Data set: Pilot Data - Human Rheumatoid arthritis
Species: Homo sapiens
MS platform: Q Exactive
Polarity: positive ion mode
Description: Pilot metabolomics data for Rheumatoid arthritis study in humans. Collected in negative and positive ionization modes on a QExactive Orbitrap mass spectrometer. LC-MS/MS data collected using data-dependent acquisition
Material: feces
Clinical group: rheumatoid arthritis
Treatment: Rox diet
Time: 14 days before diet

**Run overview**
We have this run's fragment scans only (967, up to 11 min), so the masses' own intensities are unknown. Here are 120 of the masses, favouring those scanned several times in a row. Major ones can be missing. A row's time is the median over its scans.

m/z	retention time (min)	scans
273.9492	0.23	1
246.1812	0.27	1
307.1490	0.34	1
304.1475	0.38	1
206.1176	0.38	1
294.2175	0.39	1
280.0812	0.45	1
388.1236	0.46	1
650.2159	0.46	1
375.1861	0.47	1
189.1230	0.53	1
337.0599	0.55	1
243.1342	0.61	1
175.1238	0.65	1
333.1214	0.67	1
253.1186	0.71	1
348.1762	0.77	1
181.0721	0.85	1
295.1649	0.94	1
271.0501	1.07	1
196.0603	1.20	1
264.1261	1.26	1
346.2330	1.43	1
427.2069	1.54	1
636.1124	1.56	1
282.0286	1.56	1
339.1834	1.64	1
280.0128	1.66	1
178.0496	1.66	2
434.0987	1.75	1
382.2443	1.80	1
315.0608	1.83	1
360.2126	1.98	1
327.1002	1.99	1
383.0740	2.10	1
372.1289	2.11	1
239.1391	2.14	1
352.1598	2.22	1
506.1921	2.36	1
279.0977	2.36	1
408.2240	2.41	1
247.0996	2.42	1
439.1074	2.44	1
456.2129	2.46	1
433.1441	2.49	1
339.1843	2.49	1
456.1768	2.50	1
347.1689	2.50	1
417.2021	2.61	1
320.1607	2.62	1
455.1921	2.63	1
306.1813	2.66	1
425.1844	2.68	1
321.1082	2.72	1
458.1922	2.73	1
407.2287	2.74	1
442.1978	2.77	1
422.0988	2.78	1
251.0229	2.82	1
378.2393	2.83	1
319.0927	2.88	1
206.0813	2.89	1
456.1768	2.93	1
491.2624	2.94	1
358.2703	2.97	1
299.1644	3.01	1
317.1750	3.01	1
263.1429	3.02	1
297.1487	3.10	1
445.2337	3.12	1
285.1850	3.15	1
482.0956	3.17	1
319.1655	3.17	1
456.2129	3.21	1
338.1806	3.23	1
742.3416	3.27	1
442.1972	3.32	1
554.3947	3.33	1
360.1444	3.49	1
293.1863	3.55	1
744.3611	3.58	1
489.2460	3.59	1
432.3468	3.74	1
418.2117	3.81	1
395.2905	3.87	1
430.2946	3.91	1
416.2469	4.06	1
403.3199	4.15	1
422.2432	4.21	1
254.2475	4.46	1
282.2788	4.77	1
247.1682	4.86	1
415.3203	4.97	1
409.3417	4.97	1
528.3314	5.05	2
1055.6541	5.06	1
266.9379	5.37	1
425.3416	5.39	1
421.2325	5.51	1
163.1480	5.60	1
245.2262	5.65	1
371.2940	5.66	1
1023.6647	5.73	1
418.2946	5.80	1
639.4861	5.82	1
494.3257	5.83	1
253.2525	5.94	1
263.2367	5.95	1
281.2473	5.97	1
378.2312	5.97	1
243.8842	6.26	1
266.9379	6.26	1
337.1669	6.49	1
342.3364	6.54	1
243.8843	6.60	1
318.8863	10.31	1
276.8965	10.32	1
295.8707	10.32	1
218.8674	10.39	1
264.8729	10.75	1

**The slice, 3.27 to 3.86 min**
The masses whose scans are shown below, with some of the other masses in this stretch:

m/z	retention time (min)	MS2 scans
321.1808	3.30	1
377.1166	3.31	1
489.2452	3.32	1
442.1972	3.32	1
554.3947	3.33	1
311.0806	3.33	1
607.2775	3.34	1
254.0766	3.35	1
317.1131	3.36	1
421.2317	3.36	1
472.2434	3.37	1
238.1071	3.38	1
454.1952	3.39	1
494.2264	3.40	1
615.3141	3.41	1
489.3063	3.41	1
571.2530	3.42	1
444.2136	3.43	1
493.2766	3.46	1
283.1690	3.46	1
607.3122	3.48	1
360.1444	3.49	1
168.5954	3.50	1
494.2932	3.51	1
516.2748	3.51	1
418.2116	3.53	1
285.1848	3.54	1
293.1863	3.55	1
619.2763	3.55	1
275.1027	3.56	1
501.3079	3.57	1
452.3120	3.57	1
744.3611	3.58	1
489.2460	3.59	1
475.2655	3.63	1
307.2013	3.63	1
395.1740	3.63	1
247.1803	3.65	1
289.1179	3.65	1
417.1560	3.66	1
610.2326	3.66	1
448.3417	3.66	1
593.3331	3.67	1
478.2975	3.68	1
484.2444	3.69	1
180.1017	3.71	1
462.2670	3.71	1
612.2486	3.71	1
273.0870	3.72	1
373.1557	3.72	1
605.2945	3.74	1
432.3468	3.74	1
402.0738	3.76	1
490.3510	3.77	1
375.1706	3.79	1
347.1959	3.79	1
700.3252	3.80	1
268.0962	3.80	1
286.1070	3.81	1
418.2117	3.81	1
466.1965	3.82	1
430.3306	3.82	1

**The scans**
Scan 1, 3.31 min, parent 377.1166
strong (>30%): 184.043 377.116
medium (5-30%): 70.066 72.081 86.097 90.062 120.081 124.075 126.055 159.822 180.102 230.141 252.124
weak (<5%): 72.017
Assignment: Candidate ion formulas, none certain: C18H21N2O5S+ 0.80. If right, neutral C18H20N2O5S, [M+H]+. Under C18H21N2O5S+: assigned product ions: 252.124 C13H18NO4+, 184.043 C8H10NO2S+, 180.102 C10H14NO2+, 126.055 C6H8NO2+, 124.075 C7H10NO+, 120.081 C8H10N+, 86.097 C5H12N+, 72.081 C4H10N+, 70.066 C4H8N+. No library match.

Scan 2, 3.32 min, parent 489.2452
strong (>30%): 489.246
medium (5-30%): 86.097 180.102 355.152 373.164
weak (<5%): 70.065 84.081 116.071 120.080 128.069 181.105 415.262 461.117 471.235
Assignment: Neutral losses: H2O to 471.235. Fragments with one fitting formula: 120.080 C8H10N+, 116.071 C5H10NO2+, 86.097 C5H12N+, 84.081 C5H10N+, 70.065 C4H8N+. Commonly read as 120.080 (phenylalanine immonium), 86.097 (leucine or isoleucine immonium), 84.081 (lysine or pipecolate immonium), though other structures fit. Formula: undetermined. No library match.

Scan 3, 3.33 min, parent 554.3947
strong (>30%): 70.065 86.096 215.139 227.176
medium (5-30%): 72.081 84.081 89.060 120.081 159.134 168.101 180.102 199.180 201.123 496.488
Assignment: Fragments with one fitting formula: 120.081 C8H10N+, 89.060 C4H9O2+, 86.096 C5H12N+, 84.081 C5H10N+, 72.081 C4H10N+, 70.065 C4H8N+. Commonly read as 86.096 (leucine or isoleucine immonium), 70.065 (proline immonium), though other structures fit. Candidate ion formulas, none certain: C33H52N3O4+ 0.24. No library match.

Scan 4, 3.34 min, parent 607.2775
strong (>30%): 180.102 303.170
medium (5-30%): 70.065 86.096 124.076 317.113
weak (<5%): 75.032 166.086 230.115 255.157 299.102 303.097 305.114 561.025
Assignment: Fragments with one fitting formula: 124.076 C7H10NO+, 86.096 C5H12N+, 70.065 C4H8N+. Candidate ion formulas, none certain: C35H40N2NaO6+ 0.11. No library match.

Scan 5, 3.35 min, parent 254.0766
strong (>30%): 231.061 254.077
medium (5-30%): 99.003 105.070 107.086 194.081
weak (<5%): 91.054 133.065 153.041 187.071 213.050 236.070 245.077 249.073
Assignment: Formula: undetermined. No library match.

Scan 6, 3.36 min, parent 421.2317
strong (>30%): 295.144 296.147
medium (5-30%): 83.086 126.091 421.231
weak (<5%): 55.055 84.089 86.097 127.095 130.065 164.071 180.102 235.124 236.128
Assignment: Fragments with one fitting formula: 126.091 C7H12NO+, 83.086 C6H11+. Formula: undetermined. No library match.

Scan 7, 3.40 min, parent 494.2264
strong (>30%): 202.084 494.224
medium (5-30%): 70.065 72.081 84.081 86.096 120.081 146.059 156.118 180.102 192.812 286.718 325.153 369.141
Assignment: Fragments with one fitting formula: 120.081 C8H10N+, 86.096 C5H12N+, 84.081 C5H10N+, 72.081 C4H10N+, 70.065 C4H8N+. Commonly read as 86.096 (leucine or isoleucine immonium), though other structures fit. Formula: undetermined. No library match.

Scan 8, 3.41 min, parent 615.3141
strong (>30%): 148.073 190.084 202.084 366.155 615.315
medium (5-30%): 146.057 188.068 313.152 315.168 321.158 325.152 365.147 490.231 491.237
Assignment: [M+Na]+ of C33H44N4O6; best candidate, uncertain: Urobilinogen, CCC1=C(C)C(Cc2[nH]c(Cc3[nH]c(CC4NC(=O)C(C)=C4CC)c(C)c3CCC(=O)O)c(CCC(=O)O)c2C)NC1=O. Likely class: Tetrapyrroles and derivatives.
Peak assignments: 615.315 C33H44N4NaO6+ (precursor); 490.231 C26H33N3NaO5+; 321.158 C18H22N2NaO2+; 202.084 C10H13NNaO2+; 190.084 C9H13NNaO2+; 188.068 C9H11NNaO2+; 148.073 C7H11NNaO+; 146.057 C7H9NNaO+
Candidates for C33H44N4O6 [M+Na]+, with the chance of each: Urobilinogen, CCC1=C(C)C(Cc2[nH]c(Cc3[nH]c(CC4NC(=O)C(C)=C4CC)c(C)c3CCC(=O)O)c(CCC(=O)O)c2C)NC1=O (0.64); CCC1=C(C)C(Cc2[nH]c(Cc3[nH]c(CC4NC(=O)C(CC)=C4C)c(C)c3CCC(=O)O)c(CCC(=O)O)c2C)NC1=O (0.04); not listed (0.32)

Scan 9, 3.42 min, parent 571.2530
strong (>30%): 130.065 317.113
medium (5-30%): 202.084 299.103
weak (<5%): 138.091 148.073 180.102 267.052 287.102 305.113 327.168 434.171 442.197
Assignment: C32H35N4O6+; most likely C32H34N4O6 as [M+H]+. No structure assigned.
Peak assignments: 317.113 C16H17N2O5+; 299.103 C16H15N2O4+; 130.065 C9H8N+

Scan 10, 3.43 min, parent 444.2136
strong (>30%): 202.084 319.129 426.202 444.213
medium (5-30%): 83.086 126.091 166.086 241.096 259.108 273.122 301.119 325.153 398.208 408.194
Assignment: C23H30N3O6+; most likely C23H29N3O6 as [M+H]+. No structure assigned.
Peak assignments: 444.213 C23H30N3O6+ (precursor); 426.202 C23H28N3O5+; 398.208 C22H28N3O4+; 325.153 C16H23NO6+•; 319.129 C16H19N2O5+; 301.119 C16H17N2O4+; 273.122 C15H17N2O3+; 259.108 C14H15N2O3+; 241.096 C14H13N2O2+; 166.086 C9H12NO2+; 126.091 C7H12NO+; 83.086 C6H11+

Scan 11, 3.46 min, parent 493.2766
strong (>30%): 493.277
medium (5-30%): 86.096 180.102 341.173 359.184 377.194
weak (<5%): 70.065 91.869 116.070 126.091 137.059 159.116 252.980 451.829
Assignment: Fragments with one fitting formula: 159.116 C12H15+, 126.091 C7H12NO+, 116.070 C5H10NO2+, 86.096 C5H12N+, 70.065 C4H8N+. Commonly read as 86.096 (leucine or isoleucine immonium), 70.065 (proline immonium), though other structures fit. Formula: undetermined. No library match.

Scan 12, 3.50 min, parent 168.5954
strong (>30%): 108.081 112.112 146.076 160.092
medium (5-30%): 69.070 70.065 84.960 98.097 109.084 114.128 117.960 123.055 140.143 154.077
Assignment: Formula: undetermined. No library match.

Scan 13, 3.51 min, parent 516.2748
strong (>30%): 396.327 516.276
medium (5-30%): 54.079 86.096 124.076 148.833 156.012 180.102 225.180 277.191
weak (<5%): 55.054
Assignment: Best ion formula, uncertain: C27H43NNaO5S+. This ion alone may not settle the call.

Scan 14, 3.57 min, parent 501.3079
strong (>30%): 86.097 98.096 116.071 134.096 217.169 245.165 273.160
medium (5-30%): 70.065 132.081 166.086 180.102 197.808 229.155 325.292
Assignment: Fragments with one fitting formula: 134.096 C9H12N+, 132.081 C9H10N+, 116.071 C5H10NO2+, 98.096 C6H12N+, 86.097 C5H12N+, 70.065 C4H8N+. Commonly read as 86.097 (leucine or isoleucine immonium), though other structures fit. Formula: undetermined. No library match.

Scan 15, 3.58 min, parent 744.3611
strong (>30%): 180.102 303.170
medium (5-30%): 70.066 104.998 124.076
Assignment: Fragments with one fitting formula: 124.076 C7H10NO+, 70.066 C4H8N+. Formula: undetermined. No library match.

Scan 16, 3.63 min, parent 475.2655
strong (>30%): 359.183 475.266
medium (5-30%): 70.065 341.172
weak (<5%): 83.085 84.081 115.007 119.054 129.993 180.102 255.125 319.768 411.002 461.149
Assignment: Fragments with one fitting formula: 70.065 C4H8N+. Candidate ion formulas, none certain: C22H39N2O9+ 0.13. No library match.

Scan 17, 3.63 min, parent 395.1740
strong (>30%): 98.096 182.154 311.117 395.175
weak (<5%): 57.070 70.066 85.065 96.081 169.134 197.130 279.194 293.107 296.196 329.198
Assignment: [M+H]+ of C18H26N4O4S, probably CC(C)CC(=O)N1CCCC(COc2cccc3c2C(N)=NS(=O)(=O)N3)C1. Likely class: Pyrrolidines.
Peak assignments: 395.175 C18H27N4O4S+ (precursor); 311.117 C13H19N4O3S+ from *N1CCCC(COc2cccc3c2C(N)=NS(=O)(=O)N3)C1; 182.154 C11H20NO+ from *CC1CCCN(C(=O)CC(C)C)C1; 98.096 C6H12N+
Candidates for C18H26N4O4S [M+H]+, with the chance of each: CC(C)CC(=O)N1CCCC(COc2cccc3c2C(N)=NS(=O)(=O)N3)C1 (0.73); CCCCC(=O)N1CCCC(COc2cccc3c2C(N)=NS(=O)(=O)N3)C1 (0.03); not listed (0.24)

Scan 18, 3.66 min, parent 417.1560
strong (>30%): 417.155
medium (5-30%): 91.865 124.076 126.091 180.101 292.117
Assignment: Elutes with scan 17, and together they fit one molecule, C18H26N4O4S, as [M+H]+ there and [M+Na]+ here. [M+Na]+ of C18H26N4O4S; best candidate, uncertain: CC(C)CC(=O)N1CCCC(COc2cccc3c2C(N)=NS(=O)(=O)N3)C1. Likely class: Pyrrolidines. This ion alone may not settle the call.
Peak assignments: 417.155 C18H26N4NaO4S+ (precursor); 180.101 C8H12N4O+•; 126.091 C7H12NO+; 124.076 C7H10NO+

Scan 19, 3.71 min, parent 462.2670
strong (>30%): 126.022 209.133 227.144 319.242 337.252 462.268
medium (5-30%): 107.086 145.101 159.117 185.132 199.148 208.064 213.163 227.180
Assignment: Best ion formula, uncertain: C26H40NO4S+.
Peak assignments: 462.268 C26H40NO4S+ (precursor); 337.252 C24H33O+; 319.242 C24H31+; 227.180 C17H23+; 227.144 C16H19O+; 213.163 C16H21+; 209.133 C16H17+; 208.064 C7H14NO4S+; 199.148 C15H19+; 185.132 C14H17+; 159.117 C12H15+; 145.101 C11H13+; 126.022 C2H8NO3S+; 107.086 C8H11+

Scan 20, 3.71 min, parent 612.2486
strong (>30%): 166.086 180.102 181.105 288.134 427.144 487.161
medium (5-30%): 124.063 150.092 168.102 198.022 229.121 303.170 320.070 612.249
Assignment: Fragments with one fitting formula: 168.102 C9H14NO2+, 150.092 C9H12NO+. Formula: undetermined. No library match.

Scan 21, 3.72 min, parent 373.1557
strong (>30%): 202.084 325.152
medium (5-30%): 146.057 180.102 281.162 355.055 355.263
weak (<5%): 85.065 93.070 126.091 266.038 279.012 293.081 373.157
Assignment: Neutral losses: CH4S to 325.152. Candidate ion formulas, none certain: C18H26N2NaO3S+ 0.08. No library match.

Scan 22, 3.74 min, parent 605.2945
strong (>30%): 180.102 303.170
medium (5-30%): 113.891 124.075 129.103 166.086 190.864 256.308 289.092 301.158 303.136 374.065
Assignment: C33H41N4O7+; most likely C33H40N4O7 as [M+H]+. No structure assigned. Likely class: Tetrapyrroles and derivatives.
Peak assignments: 303.170 C17H23N2O3+; 303.136 C19H17N3O+•; 289.092 C13H13N4O4+; 180.102 C10H14NO2+; 166.086 C9H12NO2+; 129.103 C6H13N2O+; 124.075 C7H10NO+

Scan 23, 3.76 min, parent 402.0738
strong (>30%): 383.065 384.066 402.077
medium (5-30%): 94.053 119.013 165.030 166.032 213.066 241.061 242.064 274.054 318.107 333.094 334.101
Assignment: Reads as metal adduct ion.

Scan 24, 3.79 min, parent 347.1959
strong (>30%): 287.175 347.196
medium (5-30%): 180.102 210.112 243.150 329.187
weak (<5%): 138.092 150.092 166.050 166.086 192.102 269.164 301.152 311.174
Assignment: C19H27N2O4+; most likely C19H26N2O4 as [M+H]+. No structure assigned.
Peak assignments: 347.196 C19H27N2O4+ (precursor); 329.187 C19H25N2O3+; 287.175 C17H23N2O2+; 269.164 C17H21N2O+; 243.150 C15H19N2O+; 210.112 C11H16NO3+; 192.102 C11H14NO2+; 180.102 C10H14NO2+; 166.086 C9H12NO2+; 166.050 C8H8NO3+; 150.092 C9H12NO+; 138.092 C8H12NO+

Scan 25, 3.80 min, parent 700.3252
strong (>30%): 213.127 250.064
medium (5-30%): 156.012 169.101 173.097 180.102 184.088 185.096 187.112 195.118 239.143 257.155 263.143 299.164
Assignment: Fragments with one fitting formula: 169.101 C13H13+. Candidate ion formulas, none certain: C42H48F2NO4S+ 0.45. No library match.

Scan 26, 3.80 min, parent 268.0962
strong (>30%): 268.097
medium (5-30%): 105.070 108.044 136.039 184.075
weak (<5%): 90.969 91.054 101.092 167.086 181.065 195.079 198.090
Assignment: Best ion formula, uncertain: C16H14NO3+.
Peak assignments: 268.097 C16H14NO3+ (precursor); 198.090 C13H12NO+; 184.075 C12H10NO+; 181.065 C13H9O+; 167.086 C13H11+; 136.039 C7H6NO2+; 108.044 C6H6NO+; 105.070 C8H9+; 91.054 C7H7+
Candidates, with the chance of each: 2-hydroxy-5-(3-phenylpropanoylamino)benzoic acid, O=C(CCc1ccccc1)Nc1ccc(O)c(C(=O)O)c1 as [M+H-H2O]+ (0.19); O=C1OC(CCc2ccccc2)=NC1=Cc1ccco1 as [M+H]+ (0.03); not listed (0.78)

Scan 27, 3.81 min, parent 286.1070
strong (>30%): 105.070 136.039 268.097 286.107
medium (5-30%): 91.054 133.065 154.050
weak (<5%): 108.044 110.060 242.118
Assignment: [M+H]+ of C16H15NO4; best candidate, uncertain: 2-hydroxy-5-(3-phenylpropanoylamino)benzoic acid, O=C(CCc1ccccc1)Nc1ccc(O)c(C(=O)O)c1. Likely class: Benzene and substituted derivatives.
Peak assignments: 286.107 C16H16NO4+ (precursor); 268.097 C16H14NO3+; 154.050 C7H8NO3+; 136.039 C7H6NO2+; 133.065 C9H9O+; 108.044 C6H6NO+; 105.070 C8H9+; 91.054 C7H7+
Candidates for C16H15NO4 [M+H]+, with the chance of each: 2-hydroxy-5-(3-phenylpropanoylamino)benzoic acid, O=C(CCc1ccccc1)Nc1ccc(O)c(C(=O)O)c1 (0.68); not listed (0.32)

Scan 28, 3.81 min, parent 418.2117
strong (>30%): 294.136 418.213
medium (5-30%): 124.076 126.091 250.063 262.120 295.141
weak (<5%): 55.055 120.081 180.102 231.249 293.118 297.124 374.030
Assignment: Best ion formula, uncertain: C25H28N3O3+. This ion alone may not settle the call.
Peak assignments: 418.213 C25H28N3O3+ (precursor); 297.124 C17H17N2O3+; 294.136 C18H18N2O2+•; 293.118 C19H17O3+; 126.091 C7H12NO+; 124.076 C7H10NO+; 120.081 C8H10N+

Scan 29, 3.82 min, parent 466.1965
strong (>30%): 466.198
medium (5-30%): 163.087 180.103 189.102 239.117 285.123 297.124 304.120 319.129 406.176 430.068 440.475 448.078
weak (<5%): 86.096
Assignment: C25H28N3O6+; most likely C25H27N3O6 as [M+H]+. No structure assigned. Likely class: Tetrapyrroles and derivatives.
Peak assignments: 466.198 C25H28N3O6+ (precursor); 406.176 C23H24N3O4+; 319.129 C16H19N2O5+; 304.120 C19H16N2O2+•; 297.124 C17H17N2O3+; 285.123 C16H17N2O3+; 189.102 C11H13N2O+; 180.103 C10H14NO2+; 163.087 C9H11N2O+; 86.096 C5H12N+
Candidates for C25H27N3O6 [M+H]+, with the chance of each: Uroerythrin, C=CC1=C(C)C(=O)N=C1C=c1[nH]c(=Cc2[nH]c(O)c(C)c2CCC(=O)O)c(CCC(=O)O)c1C (0.21); C=CC1=C(C)C(=Cc2[nH]c(C=C3NC(=O)C(C)=C3CCC(=O)O)c(CCC(=O)O)c2C)NC1=O (0.19); not listed (0.60)

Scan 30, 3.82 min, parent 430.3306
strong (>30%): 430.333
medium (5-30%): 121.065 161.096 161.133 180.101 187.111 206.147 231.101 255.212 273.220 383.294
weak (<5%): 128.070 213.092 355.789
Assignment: Best ion formula, uncertain: C27H44NO3+. Possibly formed in the source.
Peak assignments: 430.333 C27H44NO3+ (precursor); 383.294 C26H39O2+; 273.220 C19H29O+; 255.212 C19H27+; 231.101 C14H15O3+; 213.092 C14H13O2+; 187.111 C13H15O+; 180.101 C10H14NO2+; 161.133 C12H17+; 161.096 C11H13O+; 128.070 C6H10NO2+; 121.065 C8H9O+

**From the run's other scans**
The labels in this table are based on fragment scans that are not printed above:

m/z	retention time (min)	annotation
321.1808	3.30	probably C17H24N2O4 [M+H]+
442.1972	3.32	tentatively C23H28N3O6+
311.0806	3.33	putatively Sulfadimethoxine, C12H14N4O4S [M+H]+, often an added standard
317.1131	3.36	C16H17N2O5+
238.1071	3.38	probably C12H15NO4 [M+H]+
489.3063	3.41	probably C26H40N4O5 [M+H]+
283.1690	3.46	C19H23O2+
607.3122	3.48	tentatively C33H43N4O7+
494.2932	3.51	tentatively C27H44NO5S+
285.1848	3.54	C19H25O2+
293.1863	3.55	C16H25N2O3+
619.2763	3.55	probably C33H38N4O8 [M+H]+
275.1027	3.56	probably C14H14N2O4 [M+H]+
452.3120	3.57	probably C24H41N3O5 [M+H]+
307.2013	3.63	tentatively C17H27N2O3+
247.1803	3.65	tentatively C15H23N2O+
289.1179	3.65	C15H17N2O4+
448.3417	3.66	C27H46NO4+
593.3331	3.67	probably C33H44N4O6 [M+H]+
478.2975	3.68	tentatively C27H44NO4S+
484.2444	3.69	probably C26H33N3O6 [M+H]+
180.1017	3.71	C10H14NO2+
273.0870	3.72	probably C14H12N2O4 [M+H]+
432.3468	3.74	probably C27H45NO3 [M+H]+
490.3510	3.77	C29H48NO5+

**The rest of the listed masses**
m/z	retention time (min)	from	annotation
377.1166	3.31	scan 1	unknown
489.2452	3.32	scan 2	unknown
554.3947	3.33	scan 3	unknown
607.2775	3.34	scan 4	unknown
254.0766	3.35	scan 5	unknown
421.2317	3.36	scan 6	unknown
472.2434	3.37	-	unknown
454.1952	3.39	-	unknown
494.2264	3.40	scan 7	unknown
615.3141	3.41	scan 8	tentatively Urobilinogen, C33H44N4O6 [M+Na]+
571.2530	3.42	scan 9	probably C32H34N4O6 [M+H]+
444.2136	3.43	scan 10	probably C23H29N3O6 [M+H]+
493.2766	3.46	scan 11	unknown
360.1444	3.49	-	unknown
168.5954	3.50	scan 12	unknown
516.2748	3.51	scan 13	tentatively C27H43NNaO5S+
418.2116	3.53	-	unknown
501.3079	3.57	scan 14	unknown
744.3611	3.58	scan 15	unknown
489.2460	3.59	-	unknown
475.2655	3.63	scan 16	unknown
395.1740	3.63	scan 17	likely CC(C)CC(=O)N1CCCC(COc2cccc3c2C(N)=NS(=O)(=O)N3)C1, C18H26N4O4S [M+H]+
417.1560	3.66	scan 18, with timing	probably [M+Na]+ of the molecule that gives 395.1740 (C18H26N4O4S)
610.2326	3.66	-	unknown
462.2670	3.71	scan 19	tentatively C26H40NO4S+
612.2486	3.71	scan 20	unknown
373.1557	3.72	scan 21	unknown
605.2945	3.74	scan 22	probably C33H40N4O7 [M+H]+
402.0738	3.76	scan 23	probably a metal adduct ion
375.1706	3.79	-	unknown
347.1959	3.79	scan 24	probably C19H26N2O4 [M+H]+
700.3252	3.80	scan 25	unknown
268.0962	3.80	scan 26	tentatively C16H14NO3+
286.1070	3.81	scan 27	tentatively 2-hydroxy-5-(3-phenylpropanoylamino)benzoic acid, C16H15NO4 [M+H]+
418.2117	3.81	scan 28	tentatively C25H28N3O3+
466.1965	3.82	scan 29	probably C25H27N3O6 [M+H]+
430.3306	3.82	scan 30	tentatively C27H44NO3+

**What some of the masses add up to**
- At 3.63 min, 2 masses probably come from one molecule, likely CC(C)CC(=O)N1CCCC(COc2cccc3c2C(N)=NS(=O)(=O)N3)C1 (C18H26N4O4S): 395.1740 [M+H]+ and 417.1560 [M+Na]+.